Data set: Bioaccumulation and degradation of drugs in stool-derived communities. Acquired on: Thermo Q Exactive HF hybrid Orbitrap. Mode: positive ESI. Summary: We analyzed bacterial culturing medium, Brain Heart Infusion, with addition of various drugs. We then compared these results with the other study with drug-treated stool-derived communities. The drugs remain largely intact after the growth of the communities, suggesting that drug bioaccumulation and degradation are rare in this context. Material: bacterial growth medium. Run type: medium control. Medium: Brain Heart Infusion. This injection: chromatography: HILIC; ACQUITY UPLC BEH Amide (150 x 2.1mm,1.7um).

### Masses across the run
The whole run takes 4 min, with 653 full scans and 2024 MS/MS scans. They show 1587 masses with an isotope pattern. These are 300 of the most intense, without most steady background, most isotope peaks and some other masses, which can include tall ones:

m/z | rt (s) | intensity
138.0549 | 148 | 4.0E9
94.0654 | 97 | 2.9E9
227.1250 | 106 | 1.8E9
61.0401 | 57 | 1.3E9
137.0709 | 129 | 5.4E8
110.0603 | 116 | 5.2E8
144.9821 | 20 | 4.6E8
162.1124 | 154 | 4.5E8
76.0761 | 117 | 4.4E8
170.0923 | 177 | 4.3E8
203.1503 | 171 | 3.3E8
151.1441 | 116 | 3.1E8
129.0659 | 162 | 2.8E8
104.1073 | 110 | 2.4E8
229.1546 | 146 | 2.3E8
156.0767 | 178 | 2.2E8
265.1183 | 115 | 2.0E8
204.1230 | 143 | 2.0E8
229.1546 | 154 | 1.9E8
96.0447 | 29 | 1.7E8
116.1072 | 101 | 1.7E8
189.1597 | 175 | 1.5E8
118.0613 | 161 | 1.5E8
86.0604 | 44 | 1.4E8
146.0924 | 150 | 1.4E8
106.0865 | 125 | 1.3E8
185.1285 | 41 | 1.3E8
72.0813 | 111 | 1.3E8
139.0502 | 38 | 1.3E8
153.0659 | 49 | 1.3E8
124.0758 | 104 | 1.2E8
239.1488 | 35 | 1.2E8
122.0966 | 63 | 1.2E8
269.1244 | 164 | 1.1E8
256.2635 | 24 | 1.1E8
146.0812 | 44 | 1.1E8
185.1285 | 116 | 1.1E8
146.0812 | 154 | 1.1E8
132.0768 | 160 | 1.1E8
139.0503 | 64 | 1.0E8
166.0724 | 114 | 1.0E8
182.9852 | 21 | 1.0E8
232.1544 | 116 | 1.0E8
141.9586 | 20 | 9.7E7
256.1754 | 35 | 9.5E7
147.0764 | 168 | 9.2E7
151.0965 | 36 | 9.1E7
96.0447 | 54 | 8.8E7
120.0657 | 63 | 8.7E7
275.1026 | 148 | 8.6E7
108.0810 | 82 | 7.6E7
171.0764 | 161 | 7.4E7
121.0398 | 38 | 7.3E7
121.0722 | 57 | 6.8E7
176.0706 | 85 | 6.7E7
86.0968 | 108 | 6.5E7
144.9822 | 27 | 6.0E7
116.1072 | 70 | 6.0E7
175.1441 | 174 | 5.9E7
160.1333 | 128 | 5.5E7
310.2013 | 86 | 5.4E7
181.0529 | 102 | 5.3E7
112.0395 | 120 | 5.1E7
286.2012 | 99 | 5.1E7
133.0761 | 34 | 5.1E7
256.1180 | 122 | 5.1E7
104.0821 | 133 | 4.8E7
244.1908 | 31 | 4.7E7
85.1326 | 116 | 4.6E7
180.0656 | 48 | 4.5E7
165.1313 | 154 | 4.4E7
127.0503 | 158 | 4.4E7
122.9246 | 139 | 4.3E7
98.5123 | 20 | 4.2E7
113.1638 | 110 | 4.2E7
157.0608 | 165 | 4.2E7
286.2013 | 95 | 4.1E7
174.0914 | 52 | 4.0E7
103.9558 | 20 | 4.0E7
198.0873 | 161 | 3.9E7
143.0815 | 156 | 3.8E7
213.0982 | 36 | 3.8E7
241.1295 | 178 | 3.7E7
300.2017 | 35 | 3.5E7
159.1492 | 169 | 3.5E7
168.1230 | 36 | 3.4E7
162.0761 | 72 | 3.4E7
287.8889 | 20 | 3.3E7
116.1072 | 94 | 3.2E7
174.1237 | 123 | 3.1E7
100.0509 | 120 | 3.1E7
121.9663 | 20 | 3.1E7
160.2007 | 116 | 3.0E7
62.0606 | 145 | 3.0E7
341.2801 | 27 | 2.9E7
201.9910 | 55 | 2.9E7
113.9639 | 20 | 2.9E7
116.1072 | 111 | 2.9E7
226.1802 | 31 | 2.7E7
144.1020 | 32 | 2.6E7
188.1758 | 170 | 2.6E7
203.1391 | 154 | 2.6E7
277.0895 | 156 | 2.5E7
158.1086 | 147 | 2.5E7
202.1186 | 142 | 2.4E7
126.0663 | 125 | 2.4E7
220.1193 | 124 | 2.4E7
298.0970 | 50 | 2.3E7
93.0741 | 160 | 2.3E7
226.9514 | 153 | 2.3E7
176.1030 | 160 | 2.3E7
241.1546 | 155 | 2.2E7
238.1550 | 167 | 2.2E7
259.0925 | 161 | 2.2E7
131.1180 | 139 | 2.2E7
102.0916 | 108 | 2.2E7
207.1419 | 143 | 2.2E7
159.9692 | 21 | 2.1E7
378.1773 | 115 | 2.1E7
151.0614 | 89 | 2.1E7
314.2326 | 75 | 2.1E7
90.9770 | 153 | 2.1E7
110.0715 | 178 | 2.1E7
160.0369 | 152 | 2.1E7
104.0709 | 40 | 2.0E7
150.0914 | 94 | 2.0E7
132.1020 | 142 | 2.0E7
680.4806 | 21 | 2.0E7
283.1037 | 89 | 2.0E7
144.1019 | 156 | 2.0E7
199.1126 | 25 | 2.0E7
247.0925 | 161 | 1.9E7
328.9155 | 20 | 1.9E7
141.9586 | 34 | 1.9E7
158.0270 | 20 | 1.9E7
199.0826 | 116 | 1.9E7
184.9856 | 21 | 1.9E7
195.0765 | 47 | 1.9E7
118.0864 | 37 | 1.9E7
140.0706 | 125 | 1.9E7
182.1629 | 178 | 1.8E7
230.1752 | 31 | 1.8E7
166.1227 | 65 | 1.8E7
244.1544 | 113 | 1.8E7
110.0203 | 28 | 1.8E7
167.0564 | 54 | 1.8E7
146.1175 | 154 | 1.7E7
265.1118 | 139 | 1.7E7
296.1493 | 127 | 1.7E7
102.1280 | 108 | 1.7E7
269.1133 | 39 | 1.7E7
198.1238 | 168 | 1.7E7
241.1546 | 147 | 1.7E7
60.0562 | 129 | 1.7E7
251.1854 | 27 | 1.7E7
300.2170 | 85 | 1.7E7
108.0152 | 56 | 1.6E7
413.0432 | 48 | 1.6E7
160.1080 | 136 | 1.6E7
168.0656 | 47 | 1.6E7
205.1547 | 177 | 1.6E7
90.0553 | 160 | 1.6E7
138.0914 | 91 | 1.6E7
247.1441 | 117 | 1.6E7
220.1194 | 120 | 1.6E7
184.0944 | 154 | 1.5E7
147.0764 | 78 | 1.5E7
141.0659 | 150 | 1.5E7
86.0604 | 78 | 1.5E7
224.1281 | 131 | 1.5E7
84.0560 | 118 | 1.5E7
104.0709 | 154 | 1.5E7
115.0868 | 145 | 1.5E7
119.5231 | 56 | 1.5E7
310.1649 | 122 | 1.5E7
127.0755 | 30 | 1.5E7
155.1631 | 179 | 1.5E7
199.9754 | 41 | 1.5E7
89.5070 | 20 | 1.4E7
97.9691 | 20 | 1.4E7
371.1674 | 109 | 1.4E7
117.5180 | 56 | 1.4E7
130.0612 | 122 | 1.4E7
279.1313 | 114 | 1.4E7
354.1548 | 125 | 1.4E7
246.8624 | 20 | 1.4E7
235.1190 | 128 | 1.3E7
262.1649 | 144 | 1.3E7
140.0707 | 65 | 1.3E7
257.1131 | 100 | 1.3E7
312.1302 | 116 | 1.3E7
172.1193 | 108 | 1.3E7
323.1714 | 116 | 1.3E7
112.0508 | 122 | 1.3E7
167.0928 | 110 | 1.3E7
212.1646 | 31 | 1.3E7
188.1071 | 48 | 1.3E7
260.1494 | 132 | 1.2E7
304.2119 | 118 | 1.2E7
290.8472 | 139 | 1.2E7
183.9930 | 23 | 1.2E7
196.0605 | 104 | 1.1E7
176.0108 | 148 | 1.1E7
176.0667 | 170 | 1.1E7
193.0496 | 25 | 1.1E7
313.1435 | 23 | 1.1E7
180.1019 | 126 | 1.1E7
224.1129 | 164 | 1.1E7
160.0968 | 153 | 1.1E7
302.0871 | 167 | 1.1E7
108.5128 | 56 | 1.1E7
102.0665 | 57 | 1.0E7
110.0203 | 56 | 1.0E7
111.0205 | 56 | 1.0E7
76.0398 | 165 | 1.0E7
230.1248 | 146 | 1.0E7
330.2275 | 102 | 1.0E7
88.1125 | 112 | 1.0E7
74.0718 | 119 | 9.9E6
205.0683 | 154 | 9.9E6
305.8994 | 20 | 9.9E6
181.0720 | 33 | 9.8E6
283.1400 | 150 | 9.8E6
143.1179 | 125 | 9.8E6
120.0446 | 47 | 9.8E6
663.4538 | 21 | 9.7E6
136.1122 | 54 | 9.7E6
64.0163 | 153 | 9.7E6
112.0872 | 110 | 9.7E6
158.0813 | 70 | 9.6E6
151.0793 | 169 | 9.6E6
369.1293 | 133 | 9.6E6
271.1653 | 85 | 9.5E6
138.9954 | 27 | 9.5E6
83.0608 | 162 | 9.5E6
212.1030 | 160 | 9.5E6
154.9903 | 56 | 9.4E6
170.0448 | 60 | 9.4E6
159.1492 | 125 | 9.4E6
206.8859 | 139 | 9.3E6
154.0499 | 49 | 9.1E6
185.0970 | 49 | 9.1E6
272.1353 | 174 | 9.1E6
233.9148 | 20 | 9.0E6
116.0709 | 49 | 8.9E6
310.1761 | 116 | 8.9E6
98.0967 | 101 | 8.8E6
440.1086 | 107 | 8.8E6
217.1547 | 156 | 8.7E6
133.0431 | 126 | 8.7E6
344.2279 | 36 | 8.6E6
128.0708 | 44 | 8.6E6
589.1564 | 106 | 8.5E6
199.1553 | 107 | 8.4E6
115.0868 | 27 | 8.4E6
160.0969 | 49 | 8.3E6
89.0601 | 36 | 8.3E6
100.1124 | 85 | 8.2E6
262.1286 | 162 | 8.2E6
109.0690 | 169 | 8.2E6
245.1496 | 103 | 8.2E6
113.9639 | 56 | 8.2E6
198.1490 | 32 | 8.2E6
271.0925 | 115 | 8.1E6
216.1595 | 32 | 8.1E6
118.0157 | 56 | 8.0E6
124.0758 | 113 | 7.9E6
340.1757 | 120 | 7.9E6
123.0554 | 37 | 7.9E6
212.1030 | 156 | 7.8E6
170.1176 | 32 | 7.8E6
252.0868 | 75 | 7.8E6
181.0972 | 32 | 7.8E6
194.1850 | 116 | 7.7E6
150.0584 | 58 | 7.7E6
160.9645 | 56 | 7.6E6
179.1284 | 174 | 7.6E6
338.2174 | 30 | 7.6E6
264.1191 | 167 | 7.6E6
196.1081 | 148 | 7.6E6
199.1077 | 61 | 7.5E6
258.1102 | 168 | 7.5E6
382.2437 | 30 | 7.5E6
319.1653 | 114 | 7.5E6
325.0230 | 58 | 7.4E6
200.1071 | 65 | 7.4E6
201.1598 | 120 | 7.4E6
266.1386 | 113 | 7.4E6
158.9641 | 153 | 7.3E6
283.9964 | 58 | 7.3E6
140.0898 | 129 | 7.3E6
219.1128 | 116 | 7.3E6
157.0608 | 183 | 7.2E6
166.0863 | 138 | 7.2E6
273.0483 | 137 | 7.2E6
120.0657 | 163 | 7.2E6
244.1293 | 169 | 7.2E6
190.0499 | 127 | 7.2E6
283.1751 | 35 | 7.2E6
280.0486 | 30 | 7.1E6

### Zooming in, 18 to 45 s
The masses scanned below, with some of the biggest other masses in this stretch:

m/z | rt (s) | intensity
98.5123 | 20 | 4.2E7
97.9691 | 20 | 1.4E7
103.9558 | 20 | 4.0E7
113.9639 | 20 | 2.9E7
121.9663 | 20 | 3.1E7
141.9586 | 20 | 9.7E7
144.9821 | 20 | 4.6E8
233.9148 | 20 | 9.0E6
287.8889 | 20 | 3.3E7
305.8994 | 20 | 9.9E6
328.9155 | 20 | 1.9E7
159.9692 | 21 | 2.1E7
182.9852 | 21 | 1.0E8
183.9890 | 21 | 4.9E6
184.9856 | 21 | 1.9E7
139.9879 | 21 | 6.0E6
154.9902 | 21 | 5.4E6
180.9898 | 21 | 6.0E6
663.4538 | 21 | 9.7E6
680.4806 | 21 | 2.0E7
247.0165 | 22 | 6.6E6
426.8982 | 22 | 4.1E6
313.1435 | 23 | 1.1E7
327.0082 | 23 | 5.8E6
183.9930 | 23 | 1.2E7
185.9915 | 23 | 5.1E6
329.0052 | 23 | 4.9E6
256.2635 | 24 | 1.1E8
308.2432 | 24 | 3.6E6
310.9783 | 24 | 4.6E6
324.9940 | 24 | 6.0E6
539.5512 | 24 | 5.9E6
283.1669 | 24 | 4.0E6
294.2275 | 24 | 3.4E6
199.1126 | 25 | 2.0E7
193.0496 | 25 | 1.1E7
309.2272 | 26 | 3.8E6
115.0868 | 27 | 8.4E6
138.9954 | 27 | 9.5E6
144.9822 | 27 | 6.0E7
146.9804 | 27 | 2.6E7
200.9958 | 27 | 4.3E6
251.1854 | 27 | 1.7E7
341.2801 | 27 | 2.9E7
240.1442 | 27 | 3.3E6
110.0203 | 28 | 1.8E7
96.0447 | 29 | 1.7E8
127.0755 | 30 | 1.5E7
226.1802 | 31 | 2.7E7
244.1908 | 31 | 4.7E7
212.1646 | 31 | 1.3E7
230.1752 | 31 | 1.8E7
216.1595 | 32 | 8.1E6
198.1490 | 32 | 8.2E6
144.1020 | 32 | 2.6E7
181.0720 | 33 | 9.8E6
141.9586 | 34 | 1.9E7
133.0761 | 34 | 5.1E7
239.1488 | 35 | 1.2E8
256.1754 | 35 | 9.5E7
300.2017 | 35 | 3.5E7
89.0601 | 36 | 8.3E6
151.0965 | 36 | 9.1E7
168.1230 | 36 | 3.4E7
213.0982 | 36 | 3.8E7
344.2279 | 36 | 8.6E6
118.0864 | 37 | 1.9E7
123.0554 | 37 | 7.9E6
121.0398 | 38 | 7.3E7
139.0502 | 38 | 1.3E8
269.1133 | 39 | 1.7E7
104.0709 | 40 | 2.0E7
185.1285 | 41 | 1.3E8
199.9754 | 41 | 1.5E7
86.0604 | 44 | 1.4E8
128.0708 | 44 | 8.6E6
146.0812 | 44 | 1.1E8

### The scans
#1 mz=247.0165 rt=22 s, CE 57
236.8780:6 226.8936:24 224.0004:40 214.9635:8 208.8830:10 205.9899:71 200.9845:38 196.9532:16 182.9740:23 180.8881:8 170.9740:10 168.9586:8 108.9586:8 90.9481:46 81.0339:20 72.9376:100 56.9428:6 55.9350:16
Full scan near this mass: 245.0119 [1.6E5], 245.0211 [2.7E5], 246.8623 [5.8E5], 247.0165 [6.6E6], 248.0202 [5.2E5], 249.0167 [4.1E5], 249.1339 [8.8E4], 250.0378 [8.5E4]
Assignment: Reads as inorganic or metal-containing ion.

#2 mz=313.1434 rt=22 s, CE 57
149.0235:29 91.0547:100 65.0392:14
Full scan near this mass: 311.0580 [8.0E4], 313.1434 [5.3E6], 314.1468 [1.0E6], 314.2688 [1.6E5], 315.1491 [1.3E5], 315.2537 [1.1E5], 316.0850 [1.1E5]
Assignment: [M+H]+ of C19H20O4; probably Benzyl butyl phthalate, CCCCOC(=O)c1ccccc1C(=O)OCc1ccccc1 or a near isomer. Class: Benzene and substituted derivatives.
Peaks: m/z 149.0235 C8H5O3+ (C11H16O lost); m/z 91.0547 C7H7+; m/z 65.0392 C5H5+

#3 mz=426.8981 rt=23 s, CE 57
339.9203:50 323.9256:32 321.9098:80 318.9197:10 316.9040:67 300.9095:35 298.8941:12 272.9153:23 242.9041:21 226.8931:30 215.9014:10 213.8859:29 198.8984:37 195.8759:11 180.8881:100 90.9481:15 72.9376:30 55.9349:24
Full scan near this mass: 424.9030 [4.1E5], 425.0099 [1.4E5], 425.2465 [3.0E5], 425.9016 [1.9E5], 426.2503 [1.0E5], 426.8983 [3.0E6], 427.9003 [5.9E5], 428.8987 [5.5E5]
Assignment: Reads as inorganic or metal-containing ion.

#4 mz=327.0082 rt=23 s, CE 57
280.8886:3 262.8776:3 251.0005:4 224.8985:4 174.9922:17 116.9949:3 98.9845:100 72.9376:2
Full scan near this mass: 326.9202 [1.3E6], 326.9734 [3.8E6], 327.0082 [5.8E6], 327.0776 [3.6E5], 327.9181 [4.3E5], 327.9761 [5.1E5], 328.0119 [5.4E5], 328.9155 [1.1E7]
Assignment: Ion formula probably C9H19Cl3O4P+.

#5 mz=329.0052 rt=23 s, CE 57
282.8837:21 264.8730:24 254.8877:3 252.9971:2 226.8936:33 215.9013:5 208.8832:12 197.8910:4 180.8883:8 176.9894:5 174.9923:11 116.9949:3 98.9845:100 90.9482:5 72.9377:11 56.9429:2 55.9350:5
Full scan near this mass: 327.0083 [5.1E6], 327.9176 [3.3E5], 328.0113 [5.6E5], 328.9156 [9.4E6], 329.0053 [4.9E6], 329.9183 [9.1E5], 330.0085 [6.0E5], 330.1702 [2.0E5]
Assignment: Ion formula probably C9H19Cl3O4P+. What was isolated is the M+2 isotope of that ion. The spectrum may be mixed.

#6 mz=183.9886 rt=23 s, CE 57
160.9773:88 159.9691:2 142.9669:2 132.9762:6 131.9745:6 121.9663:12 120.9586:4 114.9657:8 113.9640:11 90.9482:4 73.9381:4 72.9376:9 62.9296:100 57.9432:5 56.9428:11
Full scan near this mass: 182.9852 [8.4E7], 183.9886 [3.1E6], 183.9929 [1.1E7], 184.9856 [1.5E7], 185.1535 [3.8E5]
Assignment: Reads as inorganic or metal-containing ion. The spectrum may be mixed.

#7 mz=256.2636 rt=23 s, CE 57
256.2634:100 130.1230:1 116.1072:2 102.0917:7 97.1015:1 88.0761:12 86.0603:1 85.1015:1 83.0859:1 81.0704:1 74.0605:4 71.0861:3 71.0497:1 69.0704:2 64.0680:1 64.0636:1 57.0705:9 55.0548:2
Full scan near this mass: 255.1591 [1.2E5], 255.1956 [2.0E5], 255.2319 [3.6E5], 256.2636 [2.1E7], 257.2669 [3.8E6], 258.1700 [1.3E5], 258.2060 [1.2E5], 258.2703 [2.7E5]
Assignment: Palmitamide, C16H33NO, [M+H]+, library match (level 2). SMILES CCCCCCCCCCCCCCCC(N)=O Lipid shorthand: FA 16:0 amide. Branching and double-bond position are not determined by this spectrum. (Lipids and lipid-like molecules / Fatty Acyls).
Peaks: m/z 256.2634 C16H34NO+ precursor; m/z 130.1230 C7H16NO+ (C9H18 lost); m/z 116.1072 C6H14NO+ (C10H20 lost); m/z 102.0917 C5H12NO+ (C11H22 lost); m/z 97.1015 C7H13+ (C9H21NO lost); m/z 88.0761 C4H10NO+ (C12H24 lost); m/z 86.0603 C4H8NO+ (C12H26 lost); m/z 85.1015 C6H13+ (C10H21NO lost); m/z 83.0859 C6H11+ (C10H23NO lost); m/z 81.0704 C6H9+; m/z 74.0605 C3H8NO+ (C13H26 lost); m/z 71.0861 C5H11+ (C11H23NO lost); m/z 71.0497 C4H7O+ (C12H27N lost); m/z 69.0704 C5H9+ (C11H25NO lost); m/z 57.0705 C4H9+ (C12H25NO lost); m/z 55.0548 C4H7+

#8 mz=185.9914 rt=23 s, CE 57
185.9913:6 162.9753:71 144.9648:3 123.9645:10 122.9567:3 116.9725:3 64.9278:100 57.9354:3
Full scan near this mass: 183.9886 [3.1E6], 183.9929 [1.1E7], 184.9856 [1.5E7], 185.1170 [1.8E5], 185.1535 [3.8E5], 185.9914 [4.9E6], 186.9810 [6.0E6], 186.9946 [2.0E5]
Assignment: Reads as inorganic or metal-containing ion.

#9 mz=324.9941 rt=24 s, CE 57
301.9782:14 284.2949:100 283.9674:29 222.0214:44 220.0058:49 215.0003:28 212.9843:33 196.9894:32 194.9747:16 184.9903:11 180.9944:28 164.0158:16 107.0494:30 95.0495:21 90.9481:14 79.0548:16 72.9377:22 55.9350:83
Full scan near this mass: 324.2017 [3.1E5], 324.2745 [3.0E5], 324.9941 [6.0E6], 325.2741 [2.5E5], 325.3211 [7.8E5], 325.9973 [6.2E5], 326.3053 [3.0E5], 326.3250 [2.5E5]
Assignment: Reads as iron adduct ion (FeC11H13N2O4S+).

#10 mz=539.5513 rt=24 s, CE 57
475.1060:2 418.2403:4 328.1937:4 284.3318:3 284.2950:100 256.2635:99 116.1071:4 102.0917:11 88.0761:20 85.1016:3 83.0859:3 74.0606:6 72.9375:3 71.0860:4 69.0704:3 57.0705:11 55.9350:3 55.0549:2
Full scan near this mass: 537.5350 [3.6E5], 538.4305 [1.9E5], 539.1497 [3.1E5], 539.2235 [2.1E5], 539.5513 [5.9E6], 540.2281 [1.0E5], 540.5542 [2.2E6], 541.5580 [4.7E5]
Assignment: Ion formula probably C34H71N2O2+.
Peaks: m/z 284.2950 C18H38NO+; m/z 256.2635 C16H34NO+; m/z 102.0917 C5H12NO+; m/z 88.0761 C4H10NO+; m/z 74.0606 C3H8NO+; m/z 71.0860 C5H11+; m/z 57.0705 C4H9+

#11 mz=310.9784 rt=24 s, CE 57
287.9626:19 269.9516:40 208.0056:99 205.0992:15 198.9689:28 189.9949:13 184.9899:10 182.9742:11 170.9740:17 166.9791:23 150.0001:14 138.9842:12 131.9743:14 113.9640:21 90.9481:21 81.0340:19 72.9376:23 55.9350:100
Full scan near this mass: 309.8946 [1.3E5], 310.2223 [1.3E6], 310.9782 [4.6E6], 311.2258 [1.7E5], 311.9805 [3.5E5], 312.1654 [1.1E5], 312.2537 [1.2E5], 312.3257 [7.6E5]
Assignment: Reads as inorganic or metal-containing ion.

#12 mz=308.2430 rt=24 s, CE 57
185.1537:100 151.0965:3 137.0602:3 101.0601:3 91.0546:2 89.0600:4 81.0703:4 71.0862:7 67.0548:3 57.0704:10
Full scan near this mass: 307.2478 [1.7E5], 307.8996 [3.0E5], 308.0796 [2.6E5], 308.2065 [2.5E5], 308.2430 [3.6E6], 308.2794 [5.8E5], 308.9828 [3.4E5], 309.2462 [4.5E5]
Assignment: Candidate ion formulas, none certain: C15H34NO5+, score 0.57. Assuming C15H34NO5+: fragments: 71.0862 C5H11+, 57.0704 C4H9+.

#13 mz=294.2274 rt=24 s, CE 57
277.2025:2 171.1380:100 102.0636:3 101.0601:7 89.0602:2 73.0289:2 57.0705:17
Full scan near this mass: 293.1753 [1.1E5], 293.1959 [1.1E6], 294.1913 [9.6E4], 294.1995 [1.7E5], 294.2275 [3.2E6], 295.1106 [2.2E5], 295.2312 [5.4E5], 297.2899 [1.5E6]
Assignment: Composition C14H32NO5+; not identified further. Much of the strong signal is not assigned to this ion.

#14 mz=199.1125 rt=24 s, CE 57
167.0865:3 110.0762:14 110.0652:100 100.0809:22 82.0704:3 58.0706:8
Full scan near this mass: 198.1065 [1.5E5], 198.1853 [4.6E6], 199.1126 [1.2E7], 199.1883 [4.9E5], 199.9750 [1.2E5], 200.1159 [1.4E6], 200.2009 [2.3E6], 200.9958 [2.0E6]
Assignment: Ion formula probably C14H15O+. May be an in-source fragment. Much of the strong signal is not assigned to this ion.

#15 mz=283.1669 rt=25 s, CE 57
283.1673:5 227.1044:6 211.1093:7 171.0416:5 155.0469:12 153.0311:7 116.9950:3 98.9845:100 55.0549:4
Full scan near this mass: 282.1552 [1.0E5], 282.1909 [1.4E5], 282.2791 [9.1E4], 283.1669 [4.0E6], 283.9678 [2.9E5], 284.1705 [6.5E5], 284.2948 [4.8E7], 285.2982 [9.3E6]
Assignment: Ion formula probably C17H24NaO2+. Another ion of the same compound would help confirm this.
Peaks: m/z 283.1673 C17H24NaO2+ precursor; m/z 227.1044 C13H16NaO2+ (C4H8 lost); m/z 211.1093 C13H16NaO+ (C4H8O lost); m/z 171.0416 C9H8NaO2+ (C8H16 lost); m/z 155.0469 C9H8NaO+ (C8H16O lost); m/z 153.0311 C9H6NaO+ (C8H18O lost)

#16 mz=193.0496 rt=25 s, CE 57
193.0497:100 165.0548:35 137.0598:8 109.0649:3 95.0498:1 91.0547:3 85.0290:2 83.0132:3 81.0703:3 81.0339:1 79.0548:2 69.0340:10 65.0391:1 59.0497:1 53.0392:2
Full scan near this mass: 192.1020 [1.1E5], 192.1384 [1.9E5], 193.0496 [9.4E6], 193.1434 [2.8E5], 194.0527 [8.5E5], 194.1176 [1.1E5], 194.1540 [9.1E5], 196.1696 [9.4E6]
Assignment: Composition C10H9O4+; not identified further.
Peaks: m/z 193.0497 C10H9O4+ precursor; m/z 165.0548 C9H9O3+ (CO lost); m/z 137.0598 C8H9O2+ (C2O2 lost); m/z 109.0649 C7H9O+ (C3O3 lost); m/z 91.0547 C7H7+ (C3H2O4 lost); m/z 85.0290 C4H5O2+ (C6H4O2 lost); m/z 83.0132 C4H3O2+ (C6H6O2 lost); m/z 79.0548 C6H7+ (C4H2O4 lost); m/z 69.0340 C4H5O+ (C6H4O3 lost); m/z 53.0392 C4H5+ (C6H4O4 lost)

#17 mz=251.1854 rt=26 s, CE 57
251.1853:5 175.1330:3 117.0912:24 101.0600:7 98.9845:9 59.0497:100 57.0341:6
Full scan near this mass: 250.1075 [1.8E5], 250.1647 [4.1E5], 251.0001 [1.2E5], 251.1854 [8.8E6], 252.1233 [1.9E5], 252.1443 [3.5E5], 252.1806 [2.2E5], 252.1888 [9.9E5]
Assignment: [M+H]+ of C12H26O5; best candidate, uncertain: Tetrapropylene glycol, CC(O)COC(C)COC(C)COC(C)CO.
Structure candidates for C12H26O5 [M+H]+, most likely first: Tetrapropylene glycol, CC(O)COC(C)COC(C)COC(C)CO 53%; CC(O)COCC(C)OC(C)COCC(C)O 7%; 1-[2-[2-(2-hydroxypropoxy)propoxy]propoxy]propan-2-ol, CC(O)COCC(C)OCC(C)OCC(C)O 6%; 3-[3-[3-(3-hydroxypropoxy)propoxy]propoxy]propan-1-ol, OCCCOCCCOCCCOCCCO 4%; none of these 30%
Peaks: m/z 251.1853 C12H27O5+ precursor; m/z 117.0912 C6H13O2+ (C6H14O3 lost); m/z 101.0600 C5H9O2+; m/z 59.0497 C3H7O+ (C9H20O4 lost); m/z 57.0341 C3H5O+

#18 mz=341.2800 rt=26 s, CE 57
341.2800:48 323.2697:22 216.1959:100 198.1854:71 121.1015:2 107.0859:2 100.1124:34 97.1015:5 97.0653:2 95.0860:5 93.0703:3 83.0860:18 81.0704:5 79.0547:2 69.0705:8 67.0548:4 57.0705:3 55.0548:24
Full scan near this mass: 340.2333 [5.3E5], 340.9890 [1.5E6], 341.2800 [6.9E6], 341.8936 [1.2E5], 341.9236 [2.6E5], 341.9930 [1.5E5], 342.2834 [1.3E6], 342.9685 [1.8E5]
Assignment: Neutral formula C19H36N2O3 ([M+H]+); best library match CUDA (internal standard), SMILES C(CCCCCCCCNC(=O)NC1CCCCC1)CCC(=O)O. Chain, branch and double-bond positions are not determined. Compound class: Fatty Acyls.
Peaks: m/z 341.2800 C19H37N2O3+ precursor; m/z 323.2697 C19H35N2O2+ (H2O lost); m/z 216.1959 C12H26NO2+ (C7H11NO lost); m/z 198.1854 C12H24NO+ (C7H13NO2 lost); m/z 121.1015 C9H13+; m/z 107.0859 C8H11+; m/z 100.1124 C6H14N+; m/z 97.1015 C7H13+; m/z 97.0653 C6H9O+; m/z 95.0860 C7H11+; m/z 93.0703 C7H9+; m/z 83.0860 C6H11+; m/z 81.0704 C6H9+; m/z 79.0547 C6H7+; m/z 69.0705 C5H9+; m/z 67.0548 C5H7+; m/z 57.0705 C4H9+; m/z 55.0548 C4H7+

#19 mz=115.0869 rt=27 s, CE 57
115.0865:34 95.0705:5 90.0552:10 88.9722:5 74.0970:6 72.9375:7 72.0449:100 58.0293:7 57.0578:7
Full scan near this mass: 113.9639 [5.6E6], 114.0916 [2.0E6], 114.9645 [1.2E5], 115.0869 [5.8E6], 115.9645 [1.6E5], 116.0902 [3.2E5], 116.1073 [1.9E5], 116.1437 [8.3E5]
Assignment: Candidate ion formulas, none certain: C5H11N2O+, score 0.20. Small ions: 72.0449 C3H6NO+, 58.0293 C2H4NO+.

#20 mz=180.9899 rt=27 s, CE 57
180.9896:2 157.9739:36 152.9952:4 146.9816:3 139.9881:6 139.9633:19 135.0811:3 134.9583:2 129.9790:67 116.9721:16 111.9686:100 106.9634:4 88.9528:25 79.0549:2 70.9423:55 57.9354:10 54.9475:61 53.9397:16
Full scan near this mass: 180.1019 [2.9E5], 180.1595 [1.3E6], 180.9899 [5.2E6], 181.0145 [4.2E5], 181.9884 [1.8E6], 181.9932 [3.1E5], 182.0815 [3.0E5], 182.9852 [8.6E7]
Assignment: Reads as inorganic or metal-containing ion.

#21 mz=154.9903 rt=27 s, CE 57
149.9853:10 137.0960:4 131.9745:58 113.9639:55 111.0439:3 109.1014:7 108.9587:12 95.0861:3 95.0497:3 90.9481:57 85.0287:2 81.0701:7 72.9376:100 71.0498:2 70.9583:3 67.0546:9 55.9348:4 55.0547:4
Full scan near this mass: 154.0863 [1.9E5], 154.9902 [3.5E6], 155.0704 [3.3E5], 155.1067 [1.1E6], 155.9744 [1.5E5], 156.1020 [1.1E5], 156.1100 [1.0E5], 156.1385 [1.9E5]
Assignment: Reads as inorganic or metal-containing ion.

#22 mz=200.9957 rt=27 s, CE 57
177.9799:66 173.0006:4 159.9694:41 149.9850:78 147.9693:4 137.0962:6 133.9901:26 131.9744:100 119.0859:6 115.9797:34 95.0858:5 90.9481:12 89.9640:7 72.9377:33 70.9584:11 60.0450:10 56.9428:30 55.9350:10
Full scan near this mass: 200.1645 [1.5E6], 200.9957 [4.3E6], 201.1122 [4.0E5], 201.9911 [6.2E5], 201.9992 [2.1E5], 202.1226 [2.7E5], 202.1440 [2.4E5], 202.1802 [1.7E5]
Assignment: Reads as inorganic or metal-containing ion.

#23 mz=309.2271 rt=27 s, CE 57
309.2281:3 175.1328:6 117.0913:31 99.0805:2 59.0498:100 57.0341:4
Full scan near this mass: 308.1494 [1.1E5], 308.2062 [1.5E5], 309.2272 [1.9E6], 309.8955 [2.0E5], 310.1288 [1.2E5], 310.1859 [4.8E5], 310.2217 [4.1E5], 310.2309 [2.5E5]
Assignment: Ion C15H33O6+, likely [M+H]+ of C15H32O6; structure open. Class: Organooxygen compounds.
Structure candidates for C15H32O6 [M+H]+, most likely first: PPG (5), CC(O)COC(C)COC(C)COC(C)COC(C)CO 28%; CC(O)COCC(C)OC(C)COCC(C)OC(C)CO 8%; CC(O)COC(C)COCC(C)OCC(C)OCC(C)O 4%; OCCCOCCCOCCCOCCCOCCCO 3%; none of these 57%
Peaks: m/z 309.2281 C15H33O6+ precursor; m/z 175.1328 C9H19O3+ (C6H14O3 lost); m/z 117.0913 C6H13O2+ (C9H20O4 lost); m/z 59.0498 C3H7O+; m/z 57.0341 C3H5O+

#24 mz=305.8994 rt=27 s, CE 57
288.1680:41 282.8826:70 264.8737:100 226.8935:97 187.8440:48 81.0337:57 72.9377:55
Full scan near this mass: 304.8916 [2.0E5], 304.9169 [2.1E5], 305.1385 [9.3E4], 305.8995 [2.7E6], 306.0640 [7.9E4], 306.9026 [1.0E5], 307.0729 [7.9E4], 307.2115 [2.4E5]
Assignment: Reads as inorganic or metal-containing ion.

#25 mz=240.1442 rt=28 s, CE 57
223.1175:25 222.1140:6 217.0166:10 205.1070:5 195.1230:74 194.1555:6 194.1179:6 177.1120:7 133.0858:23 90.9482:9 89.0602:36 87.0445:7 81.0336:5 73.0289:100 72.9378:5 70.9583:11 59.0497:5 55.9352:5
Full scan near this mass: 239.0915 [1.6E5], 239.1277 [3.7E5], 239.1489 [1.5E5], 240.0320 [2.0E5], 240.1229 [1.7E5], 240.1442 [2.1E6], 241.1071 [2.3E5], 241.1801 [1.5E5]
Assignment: Likely 2-[2-[2-(2-hydroxyethoxy)ethoxy]ethoxy]ethyl formate, O=COCCOCCOCCOCCO (C9H18O6, [M+NH4]+). Class: Carboxylic acids and derivatives.
Structure candidates for C9H18O6 [M+NH4]+, most likely first: 2-[2-[2-(2-hydroxyethoxy)ethoxy]ethoxy]ethyl formate, O=COCCOCCOCCOCCO 72%; none of these 28%
Peaks: m/z 223.1175 C9H19O6+ (NH3 lost); m/z 205.1070 C9H17O5+ (H2O + NH3 lost); m/z 195.1230 C8H19O5+ (CH3NO lost); m/z 177.1120 C8H17O4+ (*CCOCCOCCOCCO); m/z 133.0858 C6H13O3+ (*CCOCCOCCO); m/z 89.0602 C4H9O2+ (*CCOCCO); m/z 87.0445 C4H7O2+; m/z 81.0336 C5H5O+; m/z 73.0289 C3H5O2+; m/z 59.0497 C3H7O+ (C6H15NO5 lost)

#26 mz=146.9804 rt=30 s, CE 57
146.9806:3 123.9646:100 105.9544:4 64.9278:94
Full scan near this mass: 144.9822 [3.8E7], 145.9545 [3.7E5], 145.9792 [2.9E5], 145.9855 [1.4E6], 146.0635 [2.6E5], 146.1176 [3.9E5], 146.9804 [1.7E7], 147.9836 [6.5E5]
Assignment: Reads as inorganic or metal-containing ion.

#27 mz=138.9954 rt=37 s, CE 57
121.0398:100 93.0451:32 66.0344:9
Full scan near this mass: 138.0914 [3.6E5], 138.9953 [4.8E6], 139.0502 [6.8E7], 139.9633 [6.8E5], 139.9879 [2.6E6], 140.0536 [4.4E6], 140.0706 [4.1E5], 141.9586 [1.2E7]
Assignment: Reads as inorganic or metal-containing ion. A better scan would help confirm this. The spectrum may be mixed.

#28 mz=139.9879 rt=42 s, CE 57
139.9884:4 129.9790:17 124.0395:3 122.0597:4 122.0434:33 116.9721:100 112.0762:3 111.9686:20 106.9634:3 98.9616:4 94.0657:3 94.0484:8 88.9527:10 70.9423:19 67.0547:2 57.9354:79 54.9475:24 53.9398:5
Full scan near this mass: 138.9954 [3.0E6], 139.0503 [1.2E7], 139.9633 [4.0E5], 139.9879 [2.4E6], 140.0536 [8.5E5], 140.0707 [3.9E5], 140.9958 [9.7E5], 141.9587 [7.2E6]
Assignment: Reads as inorganic or metal-containing ion.

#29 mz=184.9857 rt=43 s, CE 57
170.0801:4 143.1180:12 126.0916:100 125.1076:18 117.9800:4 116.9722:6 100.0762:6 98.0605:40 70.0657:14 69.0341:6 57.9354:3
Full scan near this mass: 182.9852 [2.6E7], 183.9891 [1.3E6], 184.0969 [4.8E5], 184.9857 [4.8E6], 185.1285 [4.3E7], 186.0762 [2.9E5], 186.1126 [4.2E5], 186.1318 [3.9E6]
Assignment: Reads as inorganic or metal-containing ion. A better scan would help confirm this. The spectrum may be mixed.

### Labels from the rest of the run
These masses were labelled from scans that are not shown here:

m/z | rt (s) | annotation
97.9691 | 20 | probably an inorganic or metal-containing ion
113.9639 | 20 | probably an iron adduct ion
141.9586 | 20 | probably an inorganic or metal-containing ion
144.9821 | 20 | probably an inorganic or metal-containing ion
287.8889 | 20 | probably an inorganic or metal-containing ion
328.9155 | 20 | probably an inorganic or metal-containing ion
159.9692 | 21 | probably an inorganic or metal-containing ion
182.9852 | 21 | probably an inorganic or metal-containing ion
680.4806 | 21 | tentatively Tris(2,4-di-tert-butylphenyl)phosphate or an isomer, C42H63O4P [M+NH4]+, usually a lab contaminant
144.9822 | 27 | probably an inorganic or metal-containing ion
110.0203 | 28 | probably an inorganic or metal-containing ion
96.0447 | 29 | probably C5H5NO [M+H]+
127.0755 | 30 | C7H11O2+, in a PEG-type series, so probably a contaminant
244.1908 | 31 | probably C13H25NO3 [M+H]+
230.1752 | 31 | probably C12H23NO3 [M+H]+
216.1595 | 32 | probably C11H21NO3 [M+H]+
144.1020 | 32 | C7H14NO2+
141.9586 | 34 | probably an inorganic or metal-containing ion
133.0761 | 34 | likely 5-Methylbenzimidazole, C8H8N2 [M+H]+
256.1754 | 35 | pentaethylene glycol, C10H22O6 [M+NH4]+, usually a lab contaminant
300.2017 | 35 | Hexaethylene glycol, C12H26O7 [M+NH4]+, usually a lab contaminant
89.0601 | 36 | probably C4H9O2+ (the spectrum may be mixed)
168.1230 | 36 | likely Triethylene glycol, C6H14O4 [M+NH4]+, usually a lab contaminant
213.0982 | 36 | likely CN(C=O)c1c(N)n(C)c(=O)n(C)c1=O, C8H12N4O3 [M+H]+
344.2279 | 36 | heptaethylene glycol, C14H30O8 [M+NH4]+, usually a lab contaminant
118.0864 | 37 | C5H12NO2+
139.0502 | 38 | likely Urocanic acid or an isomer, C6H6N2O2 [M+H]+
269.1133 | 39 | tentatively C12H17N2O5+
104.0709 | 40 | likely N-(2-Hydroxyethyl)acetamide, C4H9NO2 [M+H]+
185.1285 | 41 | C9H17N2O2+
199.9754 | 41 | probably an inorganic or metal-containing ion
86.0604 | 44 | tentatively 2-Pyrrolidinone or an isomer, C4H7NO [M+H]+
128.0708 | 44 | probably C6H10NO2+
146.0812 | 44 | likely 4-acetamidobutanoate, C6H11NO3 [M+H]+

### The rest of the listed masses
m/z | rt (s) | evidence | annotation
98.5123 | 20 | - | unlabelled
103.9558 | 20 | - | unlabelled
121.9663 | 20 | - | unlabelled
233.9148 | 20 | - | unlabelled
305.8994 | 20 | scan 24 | probably an inorganic or metal-containing ion
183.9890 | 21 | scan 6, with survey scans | probably an isotope peak of 182.9852
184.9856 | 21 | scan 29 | probably an inorganic or metal-containing ion
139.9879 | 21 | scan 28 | probably an inorganic or metal-containing ion
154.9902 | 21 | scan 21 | probably an inorganic or metal-containing ion
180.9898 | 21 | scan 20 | probably an inorganic or metal-containing ion
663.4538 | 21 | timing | probably [M+H]+ of the molecule that gives 680.4806 (tentatively Tris(2,4-di-tert-butylphenyl)phosphate or an isomer), usually a lab contaminant
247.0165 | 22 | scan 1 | probably an inorganic or metal-containing ion
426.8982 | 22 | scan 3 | probably an inorganic or metal-containing ion
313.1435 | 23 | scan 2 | likely Benzyl butyl phthalate or an isomer, C19H20O4 [M+H]+, usually a lab contaminant
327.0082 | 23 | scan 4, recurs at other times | tentatively C9H19Cl3O4P+ (perhaps background, or a peak's tail)
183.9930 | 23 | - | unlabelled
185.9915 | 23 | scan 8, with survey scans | probably an isotope peak of 183.9930
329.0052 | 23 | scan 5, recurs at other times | perhaps an isotope peak of C9H19Cl3O4P+ (perhaps background, or a peak's tail)
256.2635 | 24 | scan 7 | putatively Palmitamide or an isomer, C16H33NO [M+H]+, usually a lab contaminant
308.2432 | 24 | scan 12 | unlabelled
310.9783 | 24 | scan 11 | probably an inorganic or metal-containing ion
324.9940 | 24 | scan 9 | probably an iron adduct ion
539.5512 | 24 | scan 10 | tentatively C34H71N2O2+
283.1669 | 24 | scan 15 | tentatively C17H24NaO2+
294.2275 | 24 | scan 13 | probably C14H32NO5+ (the spectrum may be mixed)
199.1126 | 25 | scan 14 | tentatively C14H15O+ (the spectrum may be mixed)
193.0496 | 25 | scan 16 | C10H9O4+
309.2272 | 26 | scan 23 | probably C15H32O6 [M+H]+
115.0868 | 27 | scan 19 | unlabelled
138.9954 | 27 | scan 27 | probably an inorganic or metal-containing ion
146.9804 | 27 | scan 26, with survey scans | probably an isotope peak of 144.9822
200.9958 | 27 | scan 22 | probably an inorganic or metal-containing ion
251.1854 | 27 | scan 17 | tentatively Tetrapropylene glycol, C12H26O5 [M+H]+, usually a lab contaminant
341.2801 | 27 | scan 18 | putatively CUDA (internal standard) or an isomer, C19H36N2O3 [M+H]+, often an added standard
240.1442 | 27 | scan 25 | likely 2-[2-[2-(2-hydroxyethoxy)ethoxy]ethoxy]ethyl formate, C9H18O6 [M+NH4]+, usually a lab contaminant
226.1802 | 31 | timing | probably [M+H-H2O]+ of the molecule that gives 244.1908 (C13H25NO3)
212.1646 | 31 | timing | probably [M+H-H2O]+ of the molecule that gives 230.1752 (C12H23NO3)
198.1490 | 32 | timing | probably [M+H-H2O]+ of the molecule that gives 216.1595 (C11H21NO3)
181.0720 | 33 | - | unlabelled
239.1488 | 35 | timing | probably [M+H]+ of the molecule that gives 256.1754 (pentaethylene glycol), usually a lab contaminant
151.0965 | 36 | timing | probably [M+H]+ of the molecule that gives 168.1230 (likely Triethylene glycol), usually a lab contaminant
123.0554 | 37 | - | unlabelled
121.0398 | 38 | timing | probably [M+H-H2O]+ of the molecule that gives 139.0502 (likely Urocanic acid or an isomer)

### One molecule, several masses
- At 21 s, 2 masses probably come from one molecule, tentatively Tris(2,4-di-tert-butylphenyl)phosphate or an isomer (C42H63O4P), usually a lab contaminant: 680.4806 [M+NH4]+ and 663.4538 [M+H]+.
- At 31 s, 2 masses probably come from one molecule, C13H25NO3: 244.1908 [M+H]+ and 226.1802 [M+H-H2O]+.
- At 31 s, 2 masses probably come from one molecule, C12H23NO3: 230.1752 [M+H]+ and 212.1646 [M+H-H2O]+.
- At 32 s, 2 masses probably come from one molecule, C11H21NO3: 216.1595 [M+H]+ and 198.1490 [M+H-H2O]+.
- At 35 s, 2 masses probably come from one molecule, pentaethylene glycol (C10H22O6), usually a lab contaminant: 256.1754 [M+NH4]+ and 239.1488 [M+H]+.
- At 36 s, 2 masses probably come from one molecule, likely Triethylene glycol (C6H14O4), usually a lab contaminant: 168.1230 [M+NH4]+ and 151.0965 [M+H]+.
- At 38 s, 2 masses probably come from one molecule, likely Urocanic acid or an isomer (C6H6N2O2): 139.0502 [M+H]+ and 121.0398 [M+H-H2O]+.